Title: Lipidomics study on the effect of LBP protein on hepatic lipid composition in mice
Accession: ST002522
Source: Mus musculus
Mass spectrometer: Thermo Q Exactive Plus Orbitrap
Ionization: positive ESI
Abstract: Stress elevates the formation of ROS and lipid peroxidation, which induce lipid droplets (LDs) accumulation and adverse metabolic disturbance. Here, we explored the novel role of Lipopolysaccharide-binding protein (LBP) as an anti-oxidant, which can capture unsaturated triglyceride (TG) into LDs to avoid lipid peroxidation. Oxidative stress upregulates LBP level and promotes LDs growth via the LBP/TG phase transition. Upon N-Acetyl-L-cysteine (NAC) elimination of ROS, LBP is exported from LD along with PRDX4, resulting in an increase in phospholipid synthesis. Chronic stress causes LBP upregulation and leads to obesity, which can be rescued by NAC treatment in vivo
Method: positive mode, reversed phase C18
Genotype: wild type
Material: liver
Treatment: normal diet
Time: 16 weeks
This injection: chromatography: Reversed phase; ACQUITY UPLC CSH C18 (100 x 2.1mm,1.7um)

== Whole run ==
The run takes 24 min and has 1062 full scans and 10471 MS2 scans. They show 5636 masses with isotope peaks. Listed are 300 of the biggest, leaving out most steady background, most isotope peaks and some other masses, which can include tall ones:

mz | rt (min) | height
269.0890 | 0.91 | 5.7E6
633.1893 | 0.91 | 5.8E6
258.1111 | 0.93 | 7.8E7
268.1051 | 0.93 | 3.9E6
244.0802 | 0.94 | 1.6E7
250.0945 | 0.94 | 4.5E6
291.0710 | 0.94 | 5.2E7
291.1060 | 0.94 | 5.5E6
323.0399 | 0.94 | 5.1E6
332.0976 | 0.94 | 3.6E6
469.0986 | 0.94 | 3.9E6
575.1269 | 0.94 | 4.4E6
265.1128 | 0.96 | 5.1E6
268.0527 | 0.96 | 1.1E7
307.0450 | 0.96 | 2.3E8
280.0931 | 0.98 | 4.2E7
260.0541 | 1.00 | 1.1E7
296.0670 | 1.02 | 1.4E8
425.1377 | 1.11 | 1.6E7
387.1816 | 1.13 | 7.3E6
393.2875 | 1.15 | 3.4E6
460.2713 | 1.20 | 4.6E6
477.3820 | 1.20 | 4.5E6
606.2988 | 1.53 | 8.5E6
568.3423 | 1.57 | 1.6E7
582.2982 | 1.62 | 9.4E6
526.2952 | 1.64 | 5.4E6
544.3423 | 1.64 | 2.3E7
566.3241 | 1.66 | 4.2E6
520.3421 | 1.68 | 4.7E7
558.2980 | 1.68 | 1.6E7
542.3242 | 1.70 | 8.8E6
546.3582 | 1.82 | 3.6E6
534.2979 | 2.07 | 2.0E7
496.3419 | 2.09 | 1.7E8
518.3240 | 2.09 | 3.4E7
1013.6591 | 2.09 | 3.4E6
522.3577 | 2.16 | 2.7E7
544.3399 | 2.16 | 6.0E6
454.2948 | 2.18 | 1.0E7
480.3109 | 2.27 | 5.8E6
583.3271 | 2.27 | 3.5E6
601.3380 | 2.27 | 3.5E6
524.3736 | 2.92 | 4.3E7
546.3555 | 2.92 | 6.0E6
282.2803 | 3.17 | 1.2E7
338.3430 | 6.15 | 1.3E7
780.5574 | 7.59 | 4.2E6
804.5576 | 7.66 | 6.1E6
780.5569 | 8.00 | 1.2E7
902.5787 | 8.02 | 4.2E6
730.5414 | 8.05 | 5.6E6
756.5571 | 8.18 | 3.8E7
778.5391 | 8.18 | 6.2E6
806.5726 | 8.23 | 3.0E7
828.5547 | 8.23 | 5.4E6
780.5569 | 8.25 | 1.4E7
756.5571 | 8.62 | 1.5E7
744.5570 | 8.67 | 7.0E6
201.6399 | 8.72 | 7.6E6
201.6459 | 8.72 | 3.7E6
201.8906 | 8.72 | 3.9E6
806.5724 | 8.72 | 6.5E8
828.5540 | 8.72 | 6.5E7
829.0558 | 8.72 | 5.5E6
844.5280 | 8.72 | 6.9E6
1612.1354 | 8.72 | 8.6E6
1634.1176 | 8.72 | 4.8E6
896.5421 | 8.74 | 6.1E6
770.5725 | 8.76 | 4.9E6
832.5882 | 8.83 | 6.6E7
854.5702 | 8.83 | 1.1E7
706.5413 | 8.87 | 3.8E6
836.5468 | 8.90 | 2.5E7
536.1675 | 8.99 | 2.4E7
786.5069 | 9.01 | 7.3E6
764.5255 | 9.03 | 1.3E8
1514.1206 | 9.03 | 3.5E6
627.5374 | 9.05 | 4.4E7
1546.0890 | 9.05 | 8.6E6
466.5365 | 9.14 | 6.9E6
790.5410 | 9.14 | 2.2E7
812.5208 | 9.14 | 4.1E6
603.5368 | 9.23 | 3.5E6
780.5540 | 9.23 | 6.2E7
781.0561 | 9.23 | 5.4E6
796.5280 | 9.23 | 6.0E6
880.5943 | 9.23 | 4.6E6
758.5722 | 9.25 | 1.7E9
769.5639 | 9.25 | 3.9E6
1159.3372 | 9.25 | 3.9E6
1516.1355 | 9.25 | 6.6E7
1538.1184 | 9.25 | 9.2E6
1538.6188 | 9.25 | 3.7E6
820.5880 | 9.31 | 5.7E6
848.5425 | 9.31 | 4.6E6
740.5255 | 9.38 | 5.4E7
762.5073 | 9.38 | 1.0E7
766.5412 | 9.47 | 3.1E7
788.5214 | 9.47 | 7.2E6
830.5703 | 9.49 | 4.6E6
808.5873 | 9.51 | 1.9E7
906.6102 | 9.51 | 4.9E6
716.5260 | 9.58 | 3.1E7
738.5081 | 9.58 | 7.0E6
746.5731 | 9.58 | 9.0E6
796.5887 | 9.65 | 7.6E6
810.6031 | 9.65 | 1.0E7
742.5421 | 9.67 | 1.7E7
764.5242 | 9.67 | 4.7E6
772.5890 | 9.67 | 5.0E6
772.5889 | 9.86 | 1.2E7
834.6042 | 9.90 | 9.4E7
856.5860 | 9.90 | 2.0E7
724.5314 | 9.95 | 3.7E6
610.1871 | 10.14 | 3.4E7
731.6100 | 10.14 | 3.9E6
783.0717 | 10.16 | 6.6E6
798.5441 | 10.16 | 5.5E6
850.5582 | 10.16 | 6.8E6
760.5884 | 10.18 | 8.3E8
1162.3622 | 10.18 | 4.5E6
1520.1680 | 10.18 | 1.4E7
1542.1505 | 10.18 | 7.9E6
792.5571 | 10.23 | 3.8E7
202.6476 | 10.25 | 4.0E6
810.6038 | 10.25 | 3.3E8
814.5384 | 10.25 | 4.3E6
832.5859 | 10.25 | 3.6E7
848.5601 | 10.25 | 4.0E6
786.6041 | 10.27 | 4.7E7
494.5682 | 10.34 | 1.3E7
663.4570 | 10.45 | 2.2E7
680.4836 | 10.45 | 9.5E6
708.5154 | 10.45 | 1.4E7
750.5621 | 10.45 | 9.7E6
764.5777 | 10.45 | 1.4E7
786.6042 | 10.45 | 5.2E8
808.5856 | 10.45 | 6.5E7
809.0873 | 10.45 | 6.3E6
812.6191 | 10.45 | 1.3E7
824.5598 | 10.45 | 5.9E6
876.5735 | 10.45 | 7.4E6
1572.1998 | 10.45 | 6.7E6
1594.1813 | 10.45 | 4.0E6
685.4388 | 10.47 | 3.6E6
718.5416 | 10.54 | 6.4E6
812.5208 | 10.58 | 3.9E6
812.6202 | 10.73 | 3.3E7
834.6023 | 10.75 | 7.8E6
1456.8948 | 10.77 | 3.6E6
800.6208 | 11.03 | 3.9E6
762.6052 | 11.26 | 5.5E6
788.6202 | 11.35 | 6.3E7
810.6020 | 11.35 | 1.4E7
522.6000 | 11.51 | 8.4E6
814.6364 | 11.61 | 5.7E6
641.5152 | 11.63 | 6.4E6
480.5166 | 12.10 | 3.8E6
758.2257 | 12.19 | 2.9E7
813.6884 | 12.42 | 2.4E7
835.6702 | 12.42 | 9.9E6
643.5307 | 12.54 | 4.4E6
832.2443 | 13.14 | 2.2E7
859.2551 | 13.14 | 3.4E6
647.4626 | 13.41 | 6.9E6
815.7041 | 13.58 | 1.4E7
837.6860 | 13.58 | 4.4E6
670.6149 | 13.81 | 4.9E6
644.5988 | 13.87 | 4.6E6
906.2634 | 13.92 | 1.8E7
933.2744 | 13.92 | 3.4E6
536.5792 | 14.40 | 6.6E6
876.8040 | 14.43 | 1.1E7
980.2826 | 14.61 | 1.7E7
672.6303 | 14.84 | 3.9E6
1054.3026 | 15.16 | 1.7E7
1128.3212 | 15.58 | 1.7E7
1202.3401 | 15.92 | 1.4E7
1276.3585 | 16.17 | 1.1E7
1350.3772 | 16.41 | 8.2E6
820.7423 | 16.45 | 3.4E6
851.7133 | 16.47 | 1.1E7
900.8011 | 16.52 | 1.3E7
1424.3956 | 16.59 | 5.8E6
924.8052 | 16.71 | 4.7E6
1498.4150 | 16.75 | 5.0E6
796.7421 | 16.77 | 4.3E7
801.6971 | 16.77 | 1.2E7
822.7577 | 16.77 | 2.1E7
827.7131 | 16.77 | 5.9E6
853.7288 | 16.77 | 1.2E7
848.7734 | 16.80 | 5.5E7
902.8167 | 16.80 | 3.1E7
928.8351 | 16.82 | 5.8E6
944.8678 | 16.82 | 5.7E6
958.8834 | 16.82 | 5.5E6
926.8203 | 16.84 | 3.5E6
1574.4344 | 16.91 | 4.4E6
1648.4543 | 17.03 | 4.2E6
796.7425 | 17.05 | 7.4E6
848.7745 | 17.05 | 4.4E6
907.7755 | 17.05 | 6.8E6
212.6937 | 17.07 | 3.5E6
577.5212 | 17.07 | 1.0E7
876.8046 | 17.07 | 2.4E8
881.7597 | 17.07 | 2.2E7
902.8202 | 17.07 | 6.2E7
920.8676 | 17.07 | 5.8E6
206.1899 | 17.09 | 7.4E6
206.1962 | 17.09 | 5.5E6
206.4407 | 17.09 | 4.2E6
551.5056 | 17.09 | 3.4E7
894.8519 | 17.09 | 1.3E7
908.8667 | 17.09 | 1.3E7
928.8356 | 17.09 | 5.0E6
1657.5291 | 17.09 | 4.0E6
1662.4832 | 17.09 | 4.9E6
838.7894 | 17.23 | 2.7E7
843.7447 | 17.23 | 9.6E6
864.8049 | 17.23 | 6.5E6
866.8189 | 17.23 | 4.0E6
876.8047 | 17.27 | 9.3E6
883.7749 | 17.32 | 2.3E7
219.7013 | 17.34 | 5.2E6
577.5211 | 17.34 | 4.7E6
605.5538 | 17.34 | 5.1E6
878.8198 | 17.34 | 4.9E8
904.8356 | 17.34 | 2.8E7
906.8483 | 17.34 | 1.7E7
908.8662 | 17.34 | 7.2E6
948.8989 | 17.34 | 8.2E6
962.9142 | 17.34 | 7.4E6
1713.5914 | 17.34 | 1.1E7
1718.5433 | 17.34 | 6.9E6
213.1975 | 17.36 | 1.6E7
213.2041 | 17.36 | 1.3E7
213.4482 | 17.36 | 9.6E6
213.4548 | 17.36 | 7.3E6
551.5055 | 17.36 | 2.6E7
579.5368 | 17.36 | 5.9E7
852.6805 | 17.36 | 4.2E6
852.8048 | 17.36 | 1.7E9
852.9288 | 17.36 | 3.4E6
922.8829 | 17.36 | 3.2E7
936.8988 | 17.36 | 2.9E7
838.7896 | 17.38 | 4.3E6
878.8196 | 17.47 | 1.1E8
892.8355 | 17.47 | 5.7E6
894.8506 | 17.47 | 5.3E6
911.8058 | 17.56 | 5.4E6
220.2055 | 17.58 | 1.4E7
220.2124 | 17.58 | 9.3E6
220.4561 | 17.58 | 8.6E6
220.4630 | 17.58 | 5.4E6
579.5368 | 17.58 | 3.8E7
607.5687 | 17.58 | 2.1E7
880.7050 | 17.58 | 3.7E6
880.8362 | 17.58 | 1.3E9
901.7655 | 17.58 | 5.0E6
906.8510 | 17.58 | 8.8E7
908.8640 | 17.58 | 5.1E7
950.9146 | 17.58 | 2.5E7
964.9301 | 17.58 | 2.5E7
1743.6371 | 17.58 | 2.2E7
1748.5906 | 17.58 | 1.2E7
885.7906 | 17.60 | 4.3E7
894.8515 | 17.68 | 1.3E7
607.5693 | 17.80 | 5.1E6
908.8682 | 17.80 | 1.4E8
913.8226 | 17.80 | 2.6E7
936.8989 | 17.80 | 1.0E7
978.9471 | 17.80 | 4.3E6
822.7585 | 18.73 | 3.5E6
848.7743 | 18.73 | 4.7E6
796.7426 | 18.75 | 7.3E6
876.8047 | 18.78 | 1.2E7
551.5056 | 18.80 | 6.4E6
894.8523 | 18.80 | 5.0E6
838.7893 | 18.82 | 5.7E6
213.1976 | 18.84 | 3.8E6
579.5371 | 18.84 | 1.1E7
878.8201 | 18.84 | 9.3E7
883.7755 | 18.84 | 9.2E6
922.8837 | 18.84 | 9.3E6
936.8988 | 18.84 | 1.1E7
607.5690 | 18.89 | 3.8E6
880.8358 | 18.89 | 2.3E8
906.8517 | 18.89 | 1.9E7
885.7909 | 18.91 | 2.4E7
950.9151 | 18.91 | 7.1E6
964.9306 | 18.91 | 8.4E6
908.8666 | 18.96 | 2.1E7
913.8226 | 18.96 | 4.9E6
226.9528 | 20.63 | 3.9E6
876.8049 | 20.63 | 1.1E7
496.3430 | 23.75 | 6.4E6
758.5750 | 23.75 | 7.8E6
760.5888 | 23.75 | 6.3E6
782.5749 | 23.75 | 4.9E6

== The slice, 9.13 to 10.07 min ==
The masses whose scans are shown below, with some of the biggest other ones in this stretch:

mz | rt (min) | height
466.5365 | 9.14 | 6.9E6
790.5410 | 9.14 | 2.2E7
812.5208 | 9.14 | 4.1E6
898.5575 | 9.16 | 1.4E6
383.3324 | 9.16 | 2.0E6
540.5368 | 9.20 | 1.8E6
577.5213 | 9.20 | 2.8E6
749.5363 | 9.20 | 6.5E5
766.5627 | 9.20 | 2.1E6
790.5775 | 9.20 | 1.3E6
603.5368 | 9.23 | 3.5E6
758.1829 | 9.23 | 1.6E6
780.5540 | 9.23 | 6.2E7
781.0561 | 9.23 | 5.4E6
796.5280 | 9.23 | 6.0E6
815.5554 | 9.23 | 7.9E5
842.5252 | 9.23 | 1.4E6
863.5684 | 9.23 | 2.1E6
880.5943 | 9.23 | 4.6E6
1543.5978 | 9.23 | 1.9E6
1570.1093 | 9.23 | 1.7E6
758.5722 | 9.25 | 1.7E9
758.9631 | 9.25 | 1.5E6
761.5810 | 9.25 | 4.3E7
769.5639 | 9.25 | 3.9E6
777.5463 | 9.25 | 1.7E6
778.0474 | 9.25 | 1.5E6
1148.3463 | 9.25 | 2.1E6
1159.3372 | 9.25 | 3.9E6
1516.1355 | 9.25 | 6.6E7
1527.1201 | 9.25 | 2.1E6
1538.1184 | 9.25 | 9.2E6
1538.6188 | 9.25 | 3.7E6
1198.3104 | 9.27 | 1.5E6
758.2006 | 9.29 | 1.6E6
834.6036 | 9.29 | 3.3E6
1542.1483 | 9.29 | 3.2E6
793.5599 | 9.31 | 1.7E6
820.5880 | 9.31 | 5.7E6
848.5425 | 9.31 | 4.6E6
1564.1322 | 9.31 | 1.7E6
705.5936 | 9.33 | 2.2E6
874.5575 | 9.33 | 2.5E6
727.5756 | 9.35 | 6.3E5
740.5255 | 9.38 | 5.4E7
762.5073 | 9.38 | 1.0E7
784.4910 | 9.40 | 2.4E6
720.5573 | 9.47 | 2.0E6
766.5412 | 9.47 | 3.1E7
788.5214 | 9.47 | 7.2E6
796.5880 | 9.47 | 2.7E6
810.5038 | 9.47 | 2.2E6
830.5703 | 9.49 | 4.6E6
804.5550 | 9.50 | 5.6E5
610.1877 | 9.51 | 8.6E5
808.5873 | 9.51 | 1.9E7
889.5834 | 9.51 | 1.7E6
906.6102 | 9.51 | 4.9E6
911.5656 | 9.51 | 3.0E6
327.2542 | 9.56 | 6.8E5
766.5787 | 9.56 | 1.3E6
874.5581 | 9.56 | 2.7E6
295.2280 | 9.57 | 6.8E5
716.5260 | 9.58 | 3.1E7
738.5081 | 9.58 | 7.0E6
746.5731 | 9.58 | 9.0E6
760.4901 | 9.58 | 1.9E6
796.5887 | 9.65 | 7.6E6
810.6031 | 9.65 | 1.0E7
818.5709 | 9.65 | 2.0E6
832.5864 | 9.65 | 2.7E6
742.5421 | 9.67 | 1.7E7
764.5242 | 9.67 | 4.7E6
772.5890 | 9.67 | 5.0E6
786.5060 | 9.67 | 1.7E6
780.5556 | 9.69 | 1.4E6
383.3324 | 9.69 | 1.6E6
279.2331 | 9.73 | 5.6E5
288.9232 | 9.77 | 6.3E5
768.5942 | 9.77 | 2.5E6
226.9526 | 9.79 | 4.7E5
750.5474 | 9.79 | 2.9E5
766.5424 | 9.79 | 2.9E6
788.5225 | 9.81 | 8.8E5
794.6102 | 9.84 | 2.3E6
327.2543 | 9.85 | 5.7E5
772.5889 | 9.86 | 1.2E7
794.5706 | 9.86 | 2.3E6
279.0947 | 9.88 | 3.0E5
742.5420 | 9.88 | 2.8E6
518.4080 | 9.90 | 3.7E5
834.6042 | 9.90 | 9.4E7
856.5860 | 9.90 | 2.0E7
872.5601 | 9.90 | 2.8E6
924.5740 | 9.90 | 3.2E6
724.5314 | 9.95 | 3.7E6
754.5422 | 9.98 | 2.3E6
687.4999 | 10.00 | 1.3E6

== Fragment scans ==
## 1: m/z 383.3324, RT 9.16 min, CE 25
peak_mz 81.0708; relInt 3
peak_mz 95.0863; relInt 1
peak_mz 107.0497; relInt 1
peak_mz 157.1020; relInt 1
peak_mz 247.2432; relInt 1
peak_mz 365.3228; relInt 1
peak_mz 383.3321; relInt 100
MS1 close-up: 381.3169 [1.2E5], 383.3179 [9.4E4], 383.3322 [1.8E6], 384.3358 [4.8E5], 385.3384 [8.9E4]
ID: [M+H]+ of C27H42O; best candidate, uncertain: 3,5-cholestadien-7-one, CC(C)CCCC(C)C1CCC2C3C(=O)C=C4C=CCCC4(C)C3CCC12C.
Chance of each structure: 3,5-cholestadien-7-one, CC(C)CCCC(C)C1CCC2C3C(=O)C=C4C=CCCC4(C)C3CCC12C as [M+H]+ 0.51; CC(C)CCCC(C)C1CCC2C3=CC=C4CC(=O)CCC4(C)C3CCC21C as [M+H]+ 0.13; 7-Oxocholesterol, CC(C)CCCC(C)C1CCC2C3C(=O)C=C4CC(O)CCC4(C)C3CCC12C as [M+H-H2O]+ 0.04; CC(C)CCCC(C)C1CCC2C3C(C=O)=C4C=CCCC4(C)C3CCC12C as [M+H]+ 0.04; other 0.28
Fragment ions: 81.0708 C6H9+; 95.0863 C7H11+; 107.0497 C7H7O+; 157.1020 C12H13+; 247.2432 C18H31+; 365.3228 C27H41+ (H2O lost); 383.3321 C27H43O+ (precursor)

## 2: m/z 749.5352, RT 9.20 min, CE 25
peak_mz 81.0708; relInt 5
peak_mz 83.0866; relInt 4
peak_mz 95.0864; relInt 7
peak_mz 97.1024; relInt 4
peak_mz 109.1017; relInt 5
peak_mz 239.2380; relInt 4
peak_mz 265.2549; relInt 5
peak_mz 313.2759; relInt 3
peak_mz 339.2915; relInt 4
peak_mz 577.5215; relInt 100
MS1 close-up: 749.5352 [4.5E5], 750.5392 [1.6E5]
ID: The ion is C40H78O10P+.

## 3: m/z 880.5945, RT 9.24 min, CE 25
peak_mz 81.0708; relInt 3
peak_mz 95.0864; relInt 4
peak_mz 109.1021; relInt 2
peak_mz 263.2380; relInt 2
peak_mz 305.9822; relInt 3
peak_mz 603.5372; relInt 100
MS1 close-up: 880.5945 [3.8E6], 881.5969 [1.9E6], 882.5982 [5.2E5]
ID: Fragments are those of a phosphatidylinositol. Mass fits PI 36:2, C45H83O13P, as [M+NH4]+. Sum composition; the individual chains are not resolved.

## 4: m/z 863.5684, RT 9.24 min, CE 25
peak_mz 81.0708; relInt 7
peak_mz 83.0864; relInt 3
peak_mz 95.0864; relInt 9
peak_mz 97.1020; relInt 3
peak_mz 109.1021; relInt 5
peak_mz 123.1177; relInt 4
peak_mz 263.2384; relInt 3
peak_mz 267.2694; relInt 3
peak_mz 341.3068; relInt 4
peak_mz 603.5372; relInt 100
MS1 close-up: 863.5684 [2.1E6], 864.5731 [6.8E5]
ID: Elutes with scan 3, and together they fit one molecule, C45H83O13P, as [M+NH4]+ there and [M+H]+ here. That would make the ion C45H84O13P+.

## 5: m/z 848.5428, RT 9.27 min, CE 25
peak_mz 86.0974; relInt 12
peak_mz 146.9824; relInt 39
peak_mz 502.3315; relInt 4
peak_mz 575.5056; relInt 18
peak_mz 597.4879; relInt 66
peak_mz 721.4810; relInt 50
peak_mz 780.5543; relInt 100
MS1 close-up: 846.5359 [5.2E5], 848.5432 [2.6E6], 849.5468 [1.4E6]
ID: Ion formula probably C45H80NNaO10P+. This ion alone may not settle the call.

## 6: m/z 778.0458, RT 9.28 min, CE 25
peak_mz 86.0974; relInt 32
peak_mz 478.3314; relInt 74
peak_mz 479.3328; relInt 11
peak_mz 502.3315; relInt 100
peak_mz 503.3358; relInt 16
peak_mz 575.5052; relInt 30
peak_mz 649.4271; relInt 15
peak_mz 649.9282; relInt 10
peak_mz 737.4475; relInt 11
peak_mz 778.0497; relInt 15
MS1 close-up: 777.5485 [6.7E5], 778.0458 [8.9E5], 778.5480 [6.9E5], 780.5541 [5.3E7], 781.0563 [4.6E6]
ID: Low-mass fragments fit 86.0974 C5H12N+. Formula: undetermined. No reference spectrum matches.

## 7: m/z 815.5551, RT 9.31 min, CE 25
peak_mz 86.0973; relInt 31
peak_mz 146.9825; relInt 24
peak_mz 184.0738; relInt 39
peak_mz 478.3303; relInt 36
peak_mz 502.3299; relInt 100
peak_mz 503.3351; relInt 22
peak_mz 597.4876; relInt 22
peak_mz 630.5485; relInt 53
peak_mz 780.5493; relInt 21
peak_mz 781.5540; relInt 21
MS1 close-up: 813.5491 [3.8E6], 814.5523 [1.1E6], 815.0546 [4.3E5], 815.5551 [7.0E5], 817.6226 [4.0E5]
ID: Low-mass fragments fit 86.0973 C5H12N+. Formula: undetermined. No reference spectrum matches.

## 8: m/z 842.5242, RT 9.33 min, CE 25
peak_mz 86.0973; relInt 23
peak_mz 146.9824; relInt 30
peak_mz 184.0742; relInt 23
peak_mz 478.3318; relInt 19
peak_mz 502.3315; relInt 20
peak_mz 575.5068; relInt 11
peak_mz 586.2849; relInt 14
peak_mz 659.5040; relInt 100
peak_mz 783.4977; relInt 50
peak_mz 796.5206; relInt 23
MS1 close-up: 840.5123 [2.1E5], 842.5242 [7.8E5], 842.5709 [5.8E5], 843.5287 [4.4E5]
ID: Losses from the precursor: CH2O2 to 796.5206. Low-mass fragments fit 86.0973 C5H12N+. Formula: undetermined. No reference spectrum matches.

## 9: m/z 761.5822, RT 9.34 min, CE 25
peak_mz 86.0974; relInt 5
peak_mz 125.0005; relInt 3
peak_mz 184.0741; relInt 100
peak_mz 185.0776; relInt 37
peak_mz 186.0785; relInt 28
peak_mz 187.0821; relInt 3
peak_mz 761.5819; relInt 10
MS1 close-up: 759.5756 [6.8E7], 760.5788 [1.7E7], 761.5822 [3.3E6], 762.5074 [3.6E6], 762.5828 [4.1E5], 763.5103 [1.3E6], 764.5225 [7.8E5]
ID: Ion formula probably C41H82N2O8P+. This ion alone may not settle the call.
Fragment ions: 86.0974 C5H12N+; 184.0741 C5H15NO4P+; 761.5819 C41H82N2O8P+ (precursor)

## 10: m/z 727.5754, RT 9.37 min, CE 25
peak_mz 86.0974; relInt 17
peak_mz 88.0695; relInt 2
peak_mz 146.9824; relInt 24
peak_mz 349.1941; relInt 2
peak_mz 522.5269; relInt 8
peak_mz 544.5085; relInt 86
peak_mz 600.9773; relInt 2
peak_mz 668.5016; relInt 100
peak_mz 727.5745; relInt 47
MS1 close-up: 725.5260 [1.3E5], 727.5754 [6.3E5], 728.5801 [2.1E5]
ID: The ion is C39H81N2NaO6P+.

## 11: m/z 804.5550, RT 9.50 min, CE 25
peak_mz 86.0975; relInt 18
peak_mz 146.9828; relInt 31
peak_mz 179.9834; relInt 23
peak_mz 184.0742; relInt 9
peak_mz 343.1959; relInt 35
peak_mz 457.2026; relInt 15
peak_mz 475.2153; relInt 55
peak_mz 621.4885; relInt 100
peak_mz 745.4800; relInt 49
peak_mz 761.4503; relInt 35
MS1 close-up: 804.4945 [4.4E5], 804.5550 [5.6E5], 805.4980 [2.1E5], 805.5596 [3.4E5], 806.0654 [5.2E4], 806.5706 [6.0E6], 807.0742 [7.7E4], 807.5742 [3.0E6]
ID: Probably PC 36:4, C44H80NO8P, as [M+Na]+.
Fragment ions: 86.0975 C5H12N+; 146.9828 C2H5NaO4P+; 179.9834 C5H4NNaO3P+; 343.1959 C24H25NO+•; 457.2026 C22H34O8P+

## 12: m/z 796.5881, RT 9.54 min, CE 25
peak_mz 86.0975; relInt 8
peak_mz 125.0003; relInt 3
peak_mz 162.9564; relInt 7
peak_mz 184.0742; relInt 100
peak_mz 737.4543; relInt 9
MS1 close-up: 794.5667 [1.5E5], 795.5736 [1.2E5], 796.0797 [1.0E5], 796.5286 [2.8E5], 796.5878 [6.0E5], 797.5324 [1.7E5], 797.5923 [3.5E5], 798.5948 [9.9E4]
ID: Ion formula probably C45H83NO8P+.
Fragment ions: 86.0975 C5H12N+; 184.0742 C5H15NO4P+

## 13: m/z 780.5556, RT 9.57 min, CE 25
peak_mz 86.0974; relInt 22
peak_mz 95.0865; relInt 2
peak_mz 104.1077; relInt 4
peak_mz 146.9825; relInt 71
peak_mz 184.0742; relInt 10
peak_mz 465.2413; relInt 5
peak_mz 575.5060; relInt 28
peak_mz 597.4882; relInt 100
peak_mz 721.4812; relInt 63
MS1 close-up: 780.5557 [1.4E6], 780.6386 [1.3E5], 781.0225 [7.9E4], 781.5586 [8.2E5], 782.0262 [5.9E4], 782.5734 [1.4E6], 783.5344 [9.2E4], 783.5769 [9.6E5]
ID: The ion is C42H80NNaO8P+.

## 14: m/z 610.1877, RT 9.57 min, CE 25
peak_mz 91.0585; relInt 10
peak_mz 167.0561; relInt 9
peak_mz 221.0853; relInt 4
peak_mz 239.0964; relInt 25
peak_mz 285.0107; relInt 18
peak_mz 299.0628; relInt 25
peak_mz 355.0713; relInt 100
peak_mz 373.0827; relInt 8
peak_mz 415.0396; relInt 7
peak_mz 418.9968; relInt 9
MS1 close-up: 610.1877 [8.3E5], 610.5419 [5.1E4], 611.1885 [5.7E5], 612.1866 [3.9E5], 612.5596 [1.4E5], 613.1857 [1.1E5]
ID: Likely siloxane background ion.

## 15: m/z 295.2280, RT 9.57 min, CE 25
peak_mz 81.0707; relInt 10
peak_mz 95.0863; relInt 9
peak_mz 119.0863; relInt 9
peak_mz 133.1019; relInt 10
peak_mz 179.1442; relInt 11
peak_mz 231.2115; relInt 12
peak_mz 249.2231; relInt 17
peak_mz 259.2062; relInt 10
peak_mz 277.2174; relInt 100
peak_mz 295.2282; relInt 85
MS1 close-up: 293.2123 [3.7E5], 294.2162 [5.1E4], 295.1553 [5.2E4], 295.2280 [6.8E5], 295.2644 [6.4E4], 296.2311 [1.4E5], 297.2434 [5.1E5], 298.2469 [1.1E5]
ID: Likely formula C18H30O3 ([M+H]+, ion C18H31O3+).

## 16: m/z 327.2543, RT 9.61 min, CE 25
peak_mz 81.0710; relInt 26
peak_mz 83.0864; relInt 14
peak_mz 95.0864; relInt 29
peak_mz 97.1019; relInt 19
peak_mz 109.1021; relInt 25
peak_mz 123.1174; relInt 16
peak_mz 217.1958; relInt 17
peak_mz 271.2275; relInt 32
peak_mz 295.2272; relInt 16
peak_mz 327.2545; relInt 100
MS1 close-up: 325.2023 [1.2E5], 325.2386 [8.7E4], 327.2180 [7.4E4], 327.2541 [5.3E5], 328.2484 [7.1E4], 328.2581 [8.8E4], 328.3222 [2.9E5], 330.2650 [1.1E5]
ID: The ion is C19H35O4+.
Fragment ions: 81.0710 C6H9+; 83.0864 C6H11+; 95.0864 C7H11+; 97.1019 C7H13+; 109.1021 C8H13+; 123.1174 C9H15+; 327.2545 C19H35O4+ (precursor)

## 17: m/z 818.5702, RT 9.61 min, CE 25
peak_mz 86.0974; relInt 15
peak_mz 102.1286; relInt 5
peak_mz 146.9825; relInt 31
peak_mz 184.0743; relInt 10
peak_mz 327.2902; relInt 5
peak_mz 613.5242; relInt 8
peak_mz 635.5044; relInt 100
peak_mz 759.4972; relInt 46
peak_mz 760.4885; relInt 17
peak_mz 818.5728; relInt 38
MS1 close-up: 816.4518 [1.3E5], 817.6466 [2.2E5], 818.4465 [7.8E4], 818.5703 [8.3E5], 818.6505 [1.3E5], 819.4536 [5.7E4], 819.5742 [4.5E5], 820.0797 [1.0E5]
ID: Ion formula probably C45H82NNaO8P+.
Fragment ions: 86.0974 C5H12N+; 102.1286 C6H16N+; 146.9825 C2H5NaO4P+; 613.5242 C40H69O4+; 759.4972 C42H73NaO8P+ (C3H9N lost); 818.5728 C45H82NNaO8P+ (precursor)

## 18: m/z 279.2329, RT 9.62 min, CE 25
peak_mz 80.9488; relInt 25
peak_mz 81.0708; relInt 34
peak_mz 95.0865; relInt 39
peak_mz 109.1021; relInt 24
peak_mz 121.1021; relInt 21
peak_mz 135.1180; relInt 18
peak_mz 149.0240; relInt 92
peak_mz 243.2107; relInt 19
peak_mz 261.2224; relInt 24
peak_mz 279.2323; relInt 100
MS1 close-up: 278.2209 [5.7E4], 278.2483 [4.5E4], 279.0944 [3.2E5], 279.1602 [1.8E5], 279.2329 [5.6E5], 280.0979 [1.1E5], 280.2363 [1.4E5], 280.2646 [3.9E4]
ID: The ion is C18H31O2+. Likely class: Fatty Acyls.
Fragment ions: 81.0708 C6H9+; 95.0865 C7H11+; 109.1021 C8H13+; 121.1021 C9H13+; 135.1180 C10H15+; 279.2323 C18H31O2+ (precursor)

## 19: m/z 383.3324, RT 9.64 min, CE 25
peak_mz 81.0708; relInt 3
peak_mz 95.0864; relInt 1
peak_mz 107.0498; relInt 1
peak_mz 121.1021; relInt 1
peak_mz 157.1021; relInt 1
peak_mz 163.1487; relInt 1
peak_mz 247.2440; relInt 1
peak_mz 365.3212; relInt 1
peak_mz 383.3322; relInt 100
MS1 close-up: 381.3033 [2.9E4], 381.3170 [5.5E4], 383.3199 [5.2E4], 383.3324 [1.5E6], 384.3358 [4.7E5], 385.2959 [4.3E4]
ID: [M+H]+ of C27H42O; best candidate, uncertain: 3,5-cholestadien-7-one, CC(C)CCCC(C)C1CCC2C3C(=O)C=C4C=CCCC4(C)C3CCC12C.
Chance of each structure: 3,5-cholestadien-7-one, CC(C)CCCC(C)C1CCC2C3C(=O)C=C4C=CCCC4(C)C3CCC12C as [M+H]+ 0.51; CC(C)CCCC(C)C1CCC2C3=CC=C4CC(=O)CCC4(C)C3CCC21C as [M+H]+ 0.13; 7-Oxocholesterol, CC(C)CCCC(C)C1CCC2C3C(=O)C=C4CC(O)CCC4(C)C3CCC12C as [M+H-H2O]+ 0.04; CC(C)CCCC(C)C1CCC2C3C(C=O)=C4C=CCCC4(C)C3CCC12C as [M+H]+ 0.04; other 0.28
Fragment ions: 81.0708 C6H9+; 95.0864 C7H11+; 107.0498 C7H7O+; 121.1021 C9H13+; 157.1021 C12H13+; 163.1487 C12H19+; 247.2440 C18H31+; 383.3322 C27H43O+ (precursor)

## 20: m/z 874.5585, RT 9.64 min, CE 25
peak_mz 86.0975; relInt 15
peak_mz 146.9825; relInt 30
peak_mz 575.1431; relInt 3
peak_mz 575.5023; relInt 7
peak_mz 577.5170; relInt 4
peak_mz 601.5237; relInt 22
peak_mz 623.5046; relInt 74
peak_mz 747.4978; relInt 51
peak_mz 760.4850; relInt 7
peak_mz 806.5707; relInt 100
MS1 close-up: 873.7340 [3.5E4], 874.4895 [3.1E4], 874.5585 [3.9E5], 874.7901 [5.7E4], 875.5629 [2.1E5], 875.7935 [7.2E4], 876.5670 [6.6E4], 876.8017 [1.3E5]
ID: Ion formula probably C47H82NNaO10P+. This ion alone may not settle the call.

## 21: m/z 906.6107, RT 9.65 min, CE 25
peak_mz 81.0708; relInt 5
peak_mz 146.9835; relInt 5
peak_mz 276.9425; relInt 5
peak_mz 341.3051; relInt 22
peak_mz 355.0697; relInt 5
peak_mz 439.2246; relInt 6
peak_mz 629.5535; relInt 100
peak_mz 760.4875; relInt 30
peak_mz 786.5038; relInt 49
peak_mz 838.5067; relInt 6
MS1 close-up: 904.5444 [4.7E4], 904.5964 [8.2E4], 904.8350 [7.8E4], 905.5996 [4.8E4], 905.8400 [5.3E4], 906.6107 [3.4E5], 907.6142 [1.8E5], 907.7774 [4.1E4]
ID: Likely formula C47H85O13P ([M+NH4]+, ion C47H89NO13P+).

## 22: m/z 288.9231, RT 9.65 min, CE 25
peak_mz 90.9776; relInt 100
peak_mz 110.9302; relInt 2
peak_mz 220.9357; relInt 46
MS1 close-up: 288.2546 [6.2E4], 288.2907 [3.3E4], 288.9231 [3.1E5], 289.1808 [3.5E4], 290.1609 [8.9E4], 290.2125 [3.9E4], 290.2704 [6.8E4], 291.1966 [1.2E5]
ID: Likely inorganic or metal-containing ion.

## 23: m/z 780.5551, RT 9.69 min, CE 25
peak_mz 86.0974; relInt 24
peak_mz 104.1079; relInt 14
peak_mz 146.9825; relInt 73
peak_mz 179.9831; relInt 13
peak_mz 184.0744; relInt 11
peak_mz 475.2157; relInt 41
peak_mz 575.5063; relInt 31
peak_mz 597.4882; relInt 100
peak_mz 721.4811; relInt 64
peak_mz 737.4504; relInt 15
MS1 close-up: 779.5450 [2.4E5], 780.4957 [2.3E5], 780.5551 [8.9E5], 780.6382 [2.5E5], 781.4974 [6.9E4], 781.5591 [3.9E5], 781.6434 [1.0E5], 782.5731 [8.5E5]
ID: The ion is C42H80NNaO8P+.

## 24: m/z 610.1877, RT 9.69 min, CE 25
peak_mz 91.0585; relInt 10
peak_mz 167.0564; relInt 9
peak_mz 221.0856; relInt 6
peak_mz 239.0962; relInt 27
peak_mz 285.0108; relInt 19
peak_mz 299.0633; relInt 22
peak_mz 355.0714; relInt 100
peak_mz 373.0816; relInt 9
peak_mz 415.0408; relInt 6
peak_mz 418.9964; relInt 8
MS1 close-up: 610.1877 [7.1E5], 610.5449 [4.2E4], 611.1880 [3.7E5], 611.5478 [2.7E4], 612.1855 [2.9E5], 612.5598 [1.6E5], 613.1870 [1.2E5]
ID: Likely siloxane background ion.

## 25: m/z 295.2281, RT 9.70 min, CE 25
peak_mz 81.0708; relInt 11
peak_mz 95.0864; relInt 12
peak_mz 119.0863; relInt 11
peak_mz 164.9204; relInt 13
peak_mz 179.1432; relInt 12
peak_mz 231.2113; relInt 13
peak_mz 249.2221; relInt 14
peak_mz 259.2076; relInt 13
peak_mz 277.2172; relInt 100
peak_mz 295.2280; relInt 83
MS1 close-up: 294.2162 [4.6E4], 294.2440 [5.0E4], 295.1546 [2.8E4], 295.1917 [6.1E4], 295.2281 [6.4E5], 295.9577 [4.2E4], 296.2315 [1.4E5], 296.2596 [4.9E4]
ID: Likely formula C18H30O3 ([M+H]+, ion C18H31O3+).

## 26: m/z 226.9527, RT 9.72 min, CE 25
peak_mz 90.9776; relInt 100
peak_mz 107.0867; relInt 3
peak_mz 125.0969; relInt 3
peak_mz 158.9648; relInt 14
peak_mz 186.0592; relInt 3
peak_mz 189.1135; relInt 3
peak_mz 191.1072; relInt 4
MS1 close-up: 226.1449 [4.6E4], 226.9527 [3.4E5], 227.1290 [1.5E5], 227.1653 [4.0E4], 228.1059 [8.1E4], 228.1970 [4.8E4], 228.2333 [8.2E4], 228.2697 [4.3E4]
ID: Likely salt cluster ion.

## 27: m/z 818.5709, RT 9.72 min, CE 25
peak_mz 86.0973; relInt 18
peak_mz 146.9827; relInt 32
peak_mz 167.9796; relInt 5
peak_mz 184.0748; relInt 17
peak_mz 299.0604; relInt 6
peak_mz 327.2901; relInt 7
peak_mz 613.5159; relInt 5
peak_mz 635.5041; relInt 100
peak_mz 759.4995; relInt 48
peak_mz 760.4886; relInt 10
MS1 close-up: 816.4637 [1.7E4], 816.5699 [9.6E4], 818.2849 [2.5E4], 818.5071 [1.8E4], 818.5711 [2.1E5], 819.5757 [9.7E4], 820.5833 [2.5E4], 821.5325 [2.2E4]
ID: Ion formula probably C45H82NNaO8P+.
Fragment ions: 86.0973 C5H12N+; 146.9827 C2H5NaO4P+; 759.4995 C42H73NaO8P+ (C3H9N lost)

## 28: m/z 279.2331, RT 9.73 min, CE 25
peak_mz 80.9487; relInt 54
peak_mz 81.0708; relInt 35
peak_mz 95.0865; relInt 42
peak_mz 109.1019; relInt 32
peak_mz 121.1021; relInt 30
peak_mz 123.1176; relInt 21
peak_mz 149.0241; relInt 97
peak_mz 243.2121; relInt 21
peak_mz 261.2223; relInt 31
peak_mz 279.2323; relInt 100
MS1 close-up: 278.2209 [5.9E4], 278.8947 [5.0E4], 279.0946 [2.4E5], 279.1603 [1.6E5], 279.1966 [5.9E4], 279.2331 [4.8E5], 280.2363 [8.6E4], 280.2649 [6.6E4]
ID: The ion is C18H31O2+. The spectrum may be mixed.
Fragment ions: 81.0708 C6H9+; 95.0865 C7H11+; 109.1019 C8H13+; 121.1021 C9H13+; 123.1176 C9H15+; 243.2121 C18H27+ (2 H2O lost); 279.2323 C18H31O2+ (precursor)

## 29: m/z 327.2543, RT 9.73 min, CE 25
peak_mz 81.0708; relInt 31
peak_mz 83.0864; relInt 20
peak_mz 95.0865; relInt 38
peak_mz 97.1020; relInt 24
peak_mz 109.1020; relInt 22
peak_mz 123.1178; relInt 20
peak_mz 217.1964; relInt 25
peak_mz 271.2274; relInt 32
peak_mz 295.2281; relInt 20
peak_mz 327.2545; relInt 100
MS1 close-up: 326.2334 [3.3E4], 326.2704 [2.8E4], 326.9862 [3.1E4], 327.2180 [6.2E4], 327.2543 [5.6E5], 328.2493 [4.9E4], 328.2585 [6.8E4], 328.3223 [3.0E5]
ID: The ion is C19H35O4+. A better scan would help confirm this.
Fragment ions: 81.0708 C6H9+; 83.0864 C6H11+; 95.0865 C7H11+; 97.1020 C7H13+; 109.1020 C8H13+; 123.1178 C9H15+; 217.1964 C16H25+; 327.2545 C19H35O4+ (precursor)

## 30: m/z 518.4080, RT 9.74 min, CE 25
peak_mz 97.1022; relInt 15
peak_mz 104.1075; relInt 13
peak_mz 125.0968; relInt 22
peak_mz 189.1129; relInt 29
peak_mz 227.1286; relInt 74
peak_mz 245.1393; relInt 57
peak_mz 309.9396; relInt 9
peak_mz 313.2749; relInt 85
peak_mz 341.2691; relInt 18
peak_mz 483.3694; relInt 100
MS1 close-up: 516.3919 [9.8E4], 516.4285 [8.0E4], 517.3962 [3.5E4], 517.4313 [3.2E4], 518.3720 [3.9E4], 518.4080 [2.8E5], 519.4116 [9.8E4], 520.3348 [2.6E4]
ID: The ion is C28H56NO7+.

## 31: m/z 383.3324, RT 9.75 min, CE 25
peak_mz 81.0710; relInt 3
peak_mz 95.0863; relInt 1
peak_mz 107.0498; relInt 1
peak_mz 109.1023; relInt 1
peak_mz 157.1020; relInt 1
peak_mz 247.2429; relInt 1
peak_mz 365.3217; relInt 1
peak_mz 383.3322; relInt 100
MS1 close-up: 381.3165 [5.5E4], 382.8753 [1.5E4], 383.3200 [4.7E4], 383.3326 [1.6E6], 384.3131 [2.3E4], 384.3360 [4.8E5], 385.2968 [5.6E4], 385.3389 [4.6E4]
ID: [M+H]+ of C27H42O; best candidate, uncertain: 3,5-cholestadien-7-one, CC(C)CCCC(C)C1CCC2C3C(=O)C=C4C=CCCC4(C)C3CCC12C.
Chance of each structure: 3,5-cholestadien-7-one, CC(C)CCCC(C)C1CCC2C3C(=O)C=C4C=CCCC4(C)C3CCC12C as [M+H]+ 0.51; CC(C)CCCC(C)C1CCC2C3=CC=C4CC(=O)CCC4(C)C3CCC21C as [M+H]+ 0.13; 7-Oxocholesterol, CC(C)CCCC(C)C1CCC2C3C(=O)C=C4CC(O)CCC4(C)C3CCC12C as [M+H-H2O]+ 0.04; CC(C)CCCC(C)C1CCC2C3C(C=O)=C4C=CCCC4(C)C3CCC12C as [M+H]+ 0.04; other 0.28
Fragment ions: 81.0710 C6H9+; 95.0863 C7H11+; 107.0498 C7H7O+; 109.1023 C8H13+; 157.1020 C12H13+; 383.3322 C27H43O+ (precursor)

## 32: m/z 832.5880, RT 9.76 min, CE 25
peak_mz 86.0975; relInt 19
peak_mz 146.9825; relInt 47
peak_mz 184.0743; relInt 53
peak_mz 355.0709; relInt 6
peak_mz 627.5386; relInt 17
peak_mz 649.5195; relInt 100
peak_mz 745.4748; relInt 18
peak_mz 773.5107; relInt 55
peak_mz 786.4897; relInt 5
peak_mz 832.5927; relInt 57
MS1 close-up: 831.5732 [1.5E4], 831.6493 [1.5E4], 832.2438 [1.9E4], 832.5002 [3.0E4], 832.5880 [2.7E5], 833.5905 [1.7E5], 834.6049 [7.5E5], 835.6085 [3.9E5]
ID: The ion is C46H84NNaO8P+.

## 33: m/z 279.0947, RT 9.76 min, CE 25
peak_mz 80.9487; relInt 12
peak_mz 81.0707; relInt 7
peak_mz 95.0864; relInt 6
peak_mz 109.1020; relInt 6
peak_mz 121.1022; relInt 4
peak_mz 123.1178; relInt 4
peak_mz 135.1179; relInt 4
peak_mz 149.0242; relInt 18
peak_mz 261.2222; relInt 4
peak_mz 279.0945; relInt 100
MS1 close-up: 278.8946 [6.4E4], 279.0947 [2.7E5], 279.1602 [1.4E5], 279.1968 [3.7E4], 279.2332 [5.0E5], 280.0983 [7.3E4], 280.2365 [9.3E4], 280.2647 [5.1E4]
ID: Ion formula probably C18H16OP+. This spectrum alone may not be enough to confirm it. The spectrum may be mixed.

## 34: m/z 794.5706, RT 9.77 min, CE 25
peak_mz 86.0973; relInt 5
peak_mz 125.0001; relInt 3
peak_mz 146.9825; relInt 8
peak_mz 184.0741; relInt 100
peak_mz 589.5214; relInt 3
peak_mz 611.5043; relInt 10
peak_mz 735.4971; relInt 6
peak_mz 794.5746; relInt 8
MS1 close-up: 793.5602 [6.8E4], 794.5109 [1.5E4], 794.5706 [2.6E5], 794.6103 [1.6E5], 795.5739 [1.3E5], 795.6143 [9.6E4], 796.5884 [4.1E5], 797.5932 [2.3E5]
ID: Ion formula probably C43H82NNaO8P+.
Fragment ions: 86.0973 C5H12N+; 146.9825 C2H5NaO4P+; 735.4971 C40H73NaO8P+ (C3H9N lost); 794.5746 C43H82NNaO8P+ (precursor)

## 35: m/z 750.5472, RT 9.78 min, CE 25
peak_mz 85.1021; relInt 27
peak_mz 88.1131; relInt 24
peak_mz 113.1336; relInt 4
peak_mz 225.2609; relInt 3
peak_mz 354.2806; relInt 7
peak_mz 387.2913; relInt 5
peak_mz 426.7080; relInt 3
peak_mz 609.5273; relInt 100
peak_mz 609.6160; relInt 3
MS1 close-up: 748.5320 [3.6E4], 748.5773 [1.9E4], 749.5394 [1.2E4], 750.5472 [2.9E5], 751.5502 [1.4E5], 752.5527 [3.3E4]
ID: The ion is C43H77NO7P+.

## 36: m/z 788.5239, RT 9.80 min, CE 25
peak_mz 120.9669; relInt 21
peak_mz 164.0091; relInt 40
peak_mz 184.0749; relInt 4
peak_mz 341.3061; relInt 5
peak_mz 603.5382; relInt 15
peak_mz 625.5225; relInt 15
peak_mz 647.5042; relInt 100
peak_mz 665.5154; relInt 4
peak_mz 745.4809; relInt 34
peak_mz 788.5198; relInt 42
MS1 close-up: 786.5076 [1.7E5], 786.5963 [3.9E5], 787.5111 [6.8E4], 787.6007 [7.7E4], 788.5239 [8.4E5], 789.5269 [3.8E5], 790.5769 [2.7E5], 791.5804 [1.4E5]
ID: Ion formula probably C43H76NNaO8P+.

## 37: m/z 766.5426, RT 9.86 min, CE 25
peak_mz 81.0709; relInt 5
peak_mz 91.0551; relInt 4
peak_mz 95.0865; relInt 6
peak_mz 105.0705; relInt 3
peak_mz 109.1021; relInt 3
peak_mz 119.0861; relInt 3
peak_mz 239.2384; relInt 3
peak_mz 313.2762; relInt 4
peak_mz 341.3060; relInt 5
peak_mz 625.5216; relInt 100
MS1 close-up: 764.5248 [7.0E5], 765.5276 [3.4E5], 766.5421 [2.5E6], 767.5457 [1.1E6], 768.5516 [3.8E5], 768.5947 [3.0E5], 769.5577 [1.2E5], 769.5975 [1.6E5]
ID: Fragments are those of a phosphatidylethanolamine. Mass fits PE 38:5, C43H76NO8P, as [M+H]+.
Fragment ions: 81.0709 C6H9+; 95.0865 C7H11+

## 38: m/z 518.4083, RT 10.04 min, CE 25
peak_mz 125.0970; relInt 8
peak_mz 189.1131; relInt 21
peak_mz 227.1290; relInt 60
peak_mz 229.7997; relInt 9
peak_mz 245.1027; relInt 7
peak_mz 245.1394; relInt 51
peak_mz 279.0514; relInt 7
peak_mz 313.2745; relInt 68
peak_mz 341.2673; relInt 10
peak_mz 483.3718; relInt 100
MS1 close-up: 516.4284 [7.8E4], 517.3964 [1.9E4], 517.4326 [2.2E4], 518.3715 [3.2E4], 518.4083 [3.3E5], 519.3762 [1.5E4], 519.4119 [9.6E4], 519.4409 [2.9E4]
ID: Ion formula probably C28H56NO7+.
Fragment ions: 125.0970 C8H13O+; 189.1131 C9H17O4+; 227.1290 C12H19O4+; 483.3718 C28H51O6+ (H2O + NH3 lost)

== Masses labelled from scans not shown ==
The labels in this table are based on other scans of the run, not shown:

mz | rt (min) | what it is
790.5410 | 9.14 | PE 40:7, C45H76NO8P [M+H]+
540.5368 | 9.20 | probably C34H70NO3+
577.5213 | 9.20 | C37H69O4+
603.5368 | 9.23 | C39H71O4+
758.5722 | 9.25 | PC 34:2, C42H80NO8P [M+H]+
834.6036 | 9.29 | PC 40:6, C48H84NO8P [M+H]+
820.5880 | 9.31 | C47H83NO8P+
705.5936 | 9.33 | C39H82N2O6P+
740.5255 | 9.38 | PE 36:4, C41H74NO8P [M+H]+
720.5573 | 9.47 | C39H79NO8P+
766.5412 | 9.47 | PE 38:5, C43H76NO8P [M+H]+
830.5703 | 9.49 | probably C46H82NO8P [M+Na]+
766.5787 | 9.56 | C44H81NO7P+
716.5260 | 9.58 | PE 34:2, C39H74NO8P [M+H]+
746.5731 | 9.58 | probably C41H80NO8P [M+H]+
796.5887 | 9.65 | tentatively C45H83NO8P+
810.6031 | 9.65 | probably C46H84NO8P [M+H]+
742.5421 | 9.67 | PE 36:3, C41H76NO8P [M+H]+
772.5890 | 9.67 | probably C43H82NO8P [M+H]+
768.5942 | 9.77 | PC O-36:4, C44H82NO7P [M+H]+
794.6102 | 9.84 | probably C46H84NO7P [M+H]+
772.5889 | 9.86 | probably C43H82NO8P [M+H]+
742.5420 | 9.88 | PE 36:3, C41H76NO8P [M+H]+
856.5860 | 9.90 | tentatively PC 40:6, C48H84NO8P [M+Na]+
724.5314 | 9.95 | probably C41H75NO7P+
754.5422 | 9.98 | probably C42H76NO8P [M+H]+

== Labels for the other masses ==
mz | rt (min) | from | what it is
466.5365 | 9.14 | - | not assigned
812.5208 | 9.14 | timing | probably [M+Na]+ of the molecule that gives 790.5410 (PE 40:7)
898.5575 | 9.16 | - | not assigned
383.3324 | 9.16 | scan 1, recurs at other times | tentatively 3,5-cholestadien-7-one, C27H42O [M+H]+ (perhaps background, or a peak's tail)
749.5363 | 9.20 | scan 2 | probably C40H78O10P+
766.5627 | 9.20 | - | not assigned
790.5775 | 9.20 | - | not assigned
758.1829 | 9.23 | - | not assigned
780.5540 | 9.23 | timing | probably [M+Na]+ of the molecule that gives 758.5722 (PC 34:2)
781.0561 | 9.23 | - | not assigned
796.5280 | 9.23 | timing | probably [M+K]+ of the molecule that gives 758.5722 (PC 34:2)
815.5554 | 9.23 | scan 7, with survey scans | probably an isotope peak of 812.5466
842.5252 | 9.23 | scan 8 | not assigned
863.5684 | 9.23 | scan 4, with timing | probably [M+H]+ of the molecule that gives 880.5943 (PI 36:2)
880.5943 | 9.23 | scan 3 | PI 36:2, C45H83O13P [M+NH4]+
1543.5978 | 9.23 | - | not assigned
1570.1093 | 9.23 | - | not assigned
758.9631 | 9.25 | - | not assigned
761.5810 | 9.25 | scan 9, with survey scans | probably an isotope peak of 758.5722, and not the ion that its scan alone suggests
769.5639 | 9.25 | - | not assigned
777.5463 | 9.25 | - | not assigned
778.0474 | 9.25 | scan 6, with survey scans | probably an isotope peak of 777.5463
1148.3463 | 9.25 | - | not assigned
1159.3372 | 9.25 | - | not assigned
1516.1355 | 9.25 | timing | probably [2M+H]+ of the molecule that gives 758.5722 (PC 34:2)
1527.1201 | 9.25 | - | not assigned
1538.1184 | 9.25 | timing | probably [2M+Na]+ of the molecule that gives 758.5722 (PC 34:2)
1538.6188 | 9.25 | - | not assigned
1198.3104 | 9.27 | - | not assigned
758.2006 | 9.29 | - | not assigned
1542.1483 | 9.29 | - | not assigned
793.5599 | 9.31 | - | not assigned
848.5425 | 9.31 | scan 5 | tentatively C45H80NNaO10P+
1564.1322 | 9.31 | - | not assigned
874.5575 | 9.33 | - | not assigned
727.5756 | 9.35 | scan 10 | probably C39H81N2NaO6P+
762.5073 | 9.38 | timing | probably [M+Na]+ of the molecule that gives 740.5255 (PE 36:4)
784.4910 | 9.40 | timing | probably [M+2Na-H]+ of the molecule that gives 740.5255 (PE 36:4)
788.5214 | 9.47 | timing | probably [M+Na]+ of the molecule that gives 766.5412 (PE 38:5)
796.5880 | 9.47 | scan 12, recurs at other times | tentatively C45H83NO8P+ (perhaps background, or a peak's tail)
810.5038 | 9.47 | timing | probably [M+2Na-H]+ of the molecule that gives 766.5412 (PE 38:5)
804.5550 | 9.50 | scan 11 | likely PC 36:4, C44H80NO8P [M+Na]+
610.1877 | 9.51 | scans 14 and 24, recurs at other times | probably a siloxane background ion (perhaps background, or a peak's tail)
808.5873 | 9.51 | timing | probably [M+H]+ of the molecule that gives 830.5703 (C46H82NO8P)
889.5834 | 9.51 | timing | probably [M+H]+ of the molecule that gives 906.6102 (C47H85O13P)
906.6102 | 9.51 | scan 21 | probably C47H85O13P [M+NH4]+
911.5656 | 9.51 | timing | probably [M+Na]+ of the molecule that gives 906.6102 (C47H85O13P)
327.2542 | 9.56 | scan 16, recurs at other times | C19H35O4+ (perhaps background, or a peak's tail)
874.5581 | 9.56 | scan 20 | tentatively C47H82NNaO10P+
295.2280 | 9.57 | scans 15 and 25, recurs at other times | probably C18H30O3 [M+H]+ (perhaps background, or a peak's tail)
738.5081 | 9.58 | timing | probably [M+Na]+ of the molecule that gives 716.5260 (PE 34:2)
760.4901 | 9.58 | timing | probably [M+2Na-H]+ of the molecule that gives 716.5260 (PE 34:2)
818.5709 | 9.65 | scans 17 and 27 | tentatively C45H82NNaO8P+
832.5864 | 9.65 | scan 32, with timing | probably [M+Na]+ of the molecule that gives 810.6031 (C46H84NO8P)
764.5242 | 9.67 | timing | probably [M+Na]+ of the molecule that gives 742.5421 (PE 36:3)
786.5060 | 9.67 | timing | probably [M+2Na-H]+ of the molecule that gives 742.5421 (PE 36:3)
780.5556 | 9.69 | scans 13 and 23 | probably C42H80NNaO8P+
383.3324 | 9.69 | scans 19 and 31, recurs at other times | tentatively 3,5-cholestadien-7-one, C27H42O [M+H]+ (perhaps background, or a peak's tail)
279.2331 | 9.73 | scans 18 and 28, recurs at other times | C18H31O2+ (perhaps background, or a peak's tail)
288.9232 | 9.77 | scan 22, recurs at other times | probably an inorganic or metal-containing ion (perhaps background, or a peak's tail)
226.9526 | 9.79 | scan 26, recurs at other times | probably a salt cluster ion (perhaps background, or a peak's tail)
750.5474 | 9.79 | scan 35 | probably C43H77NO7P+
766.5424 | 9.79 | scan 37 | PE 38:5, C43H76NO8P [M+H]+
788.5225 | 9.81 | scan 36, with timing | probably [M+Na]+ of the molecule that gives 766.5424 (PE 38:5)
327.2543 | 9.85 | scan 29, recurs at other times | probably C19H35O4+ (perhaps background, or a peak's tail)
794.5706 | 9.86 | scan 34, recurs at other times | tentatively C43H82NNaO8P+ (perhaps background, or a peak's tail)
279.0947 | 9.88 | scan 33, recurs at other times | tentatively C18H16OP+ (the spectrum may be mixed) (perhaps background, or a peak's tail)
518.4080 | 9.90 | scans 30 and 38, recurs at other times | probably C28H56NO7+ (perhaps background, or a peak's tail)
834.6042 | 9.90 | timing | probably [M+H]+ of the molecule that gives 856.5860 (tentatively PC 40:6)
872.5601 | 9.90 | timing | probably [M+K]+ of the molecule that gives 856.5860 (tentatively PC 40:6)
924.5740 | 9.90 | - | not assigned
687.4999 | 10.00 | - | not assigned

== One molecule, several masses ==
- At 9.14 min, 2 masses probably come from one molecule, PE 40:7 (C45H76NO8P): 790.5410 [M+H]+ and 812.5208 [M+Na]+.
- At 9.23 min, 2 masses probably come from one molecule, PI 36:2 (C45H83O13P): 880.5943 [M+NH4]+ and 863.5684 [M+H]+.
- At 9.25 min, 5 masses probably come from one molecule, PC 34:2 (C42H80NO8P): 758.5722 [M+H]+, 780.5540 [M+Na]+, 796.5280 [M+K]+, 1516.1355 [2M+H]+ and 1538.1184 [2M+Na]+.
- At 9.38 min, 3 masses probably come from one molecule, PE 36:4 (C41H74NO8P): 740.5255 [M+H]+, 762.5073 [M+Na]+ and 784.4910 [M+2Na-H]+.
- At 9.47 min, 3 masses probably come from one molecule, PE 38:5 (C43H76NO8P): 766.5412 [M+H]+, 788.5214 [M+Na]+ and 810.5038 [M+2Na-H]+.
- At 9.49 min, 2 masses probably come from one molecule, C46H82NO8P: 830.5703 [M+Na]+ and 808.5873 [M+H]+.
- At 9.51 min, 3 masses probably come from one molecule, C47H85O13P: 906.6102 [M+NH4]+, 889.5834 [M+H]+ and 911.5656 [M+Na]+.
- At 9.58 min, 3 masses probably come from one molecule, PE 34:2 (C39H74NO8P): 716.5260 [M+H]+, 738.5081 [M+Na]+ and 760.4901 [M+2Na-H]+.
- At 9.65 min, 2 masses probably come from one molecule, C46H84NO8P: 810.6031 [M+H]+ and 832.5864 [M+Na]+.
- At 9.67 min, 3 masses probably come from one molecule, PE 36:3 (C41H76NO8P): 742.5421 [M+H]+, 764.5242 [M+Na]+ and 786.5060 [M+2Na-H]+.
- At 9.79 min, 2 masses probably come from one molecule, PE 38:5 (C43H76NO8P): 766.5424 [M+H]+ and 788.5225 [M+Na]+.
- At 9.90 min, 3 masses probably come from one molecule, tentatively PC 40:6 (C48H84NO8P): 856.5860 [M+Na]+, 834.6042 [M+H]+ and 872.5601 [M+K]+.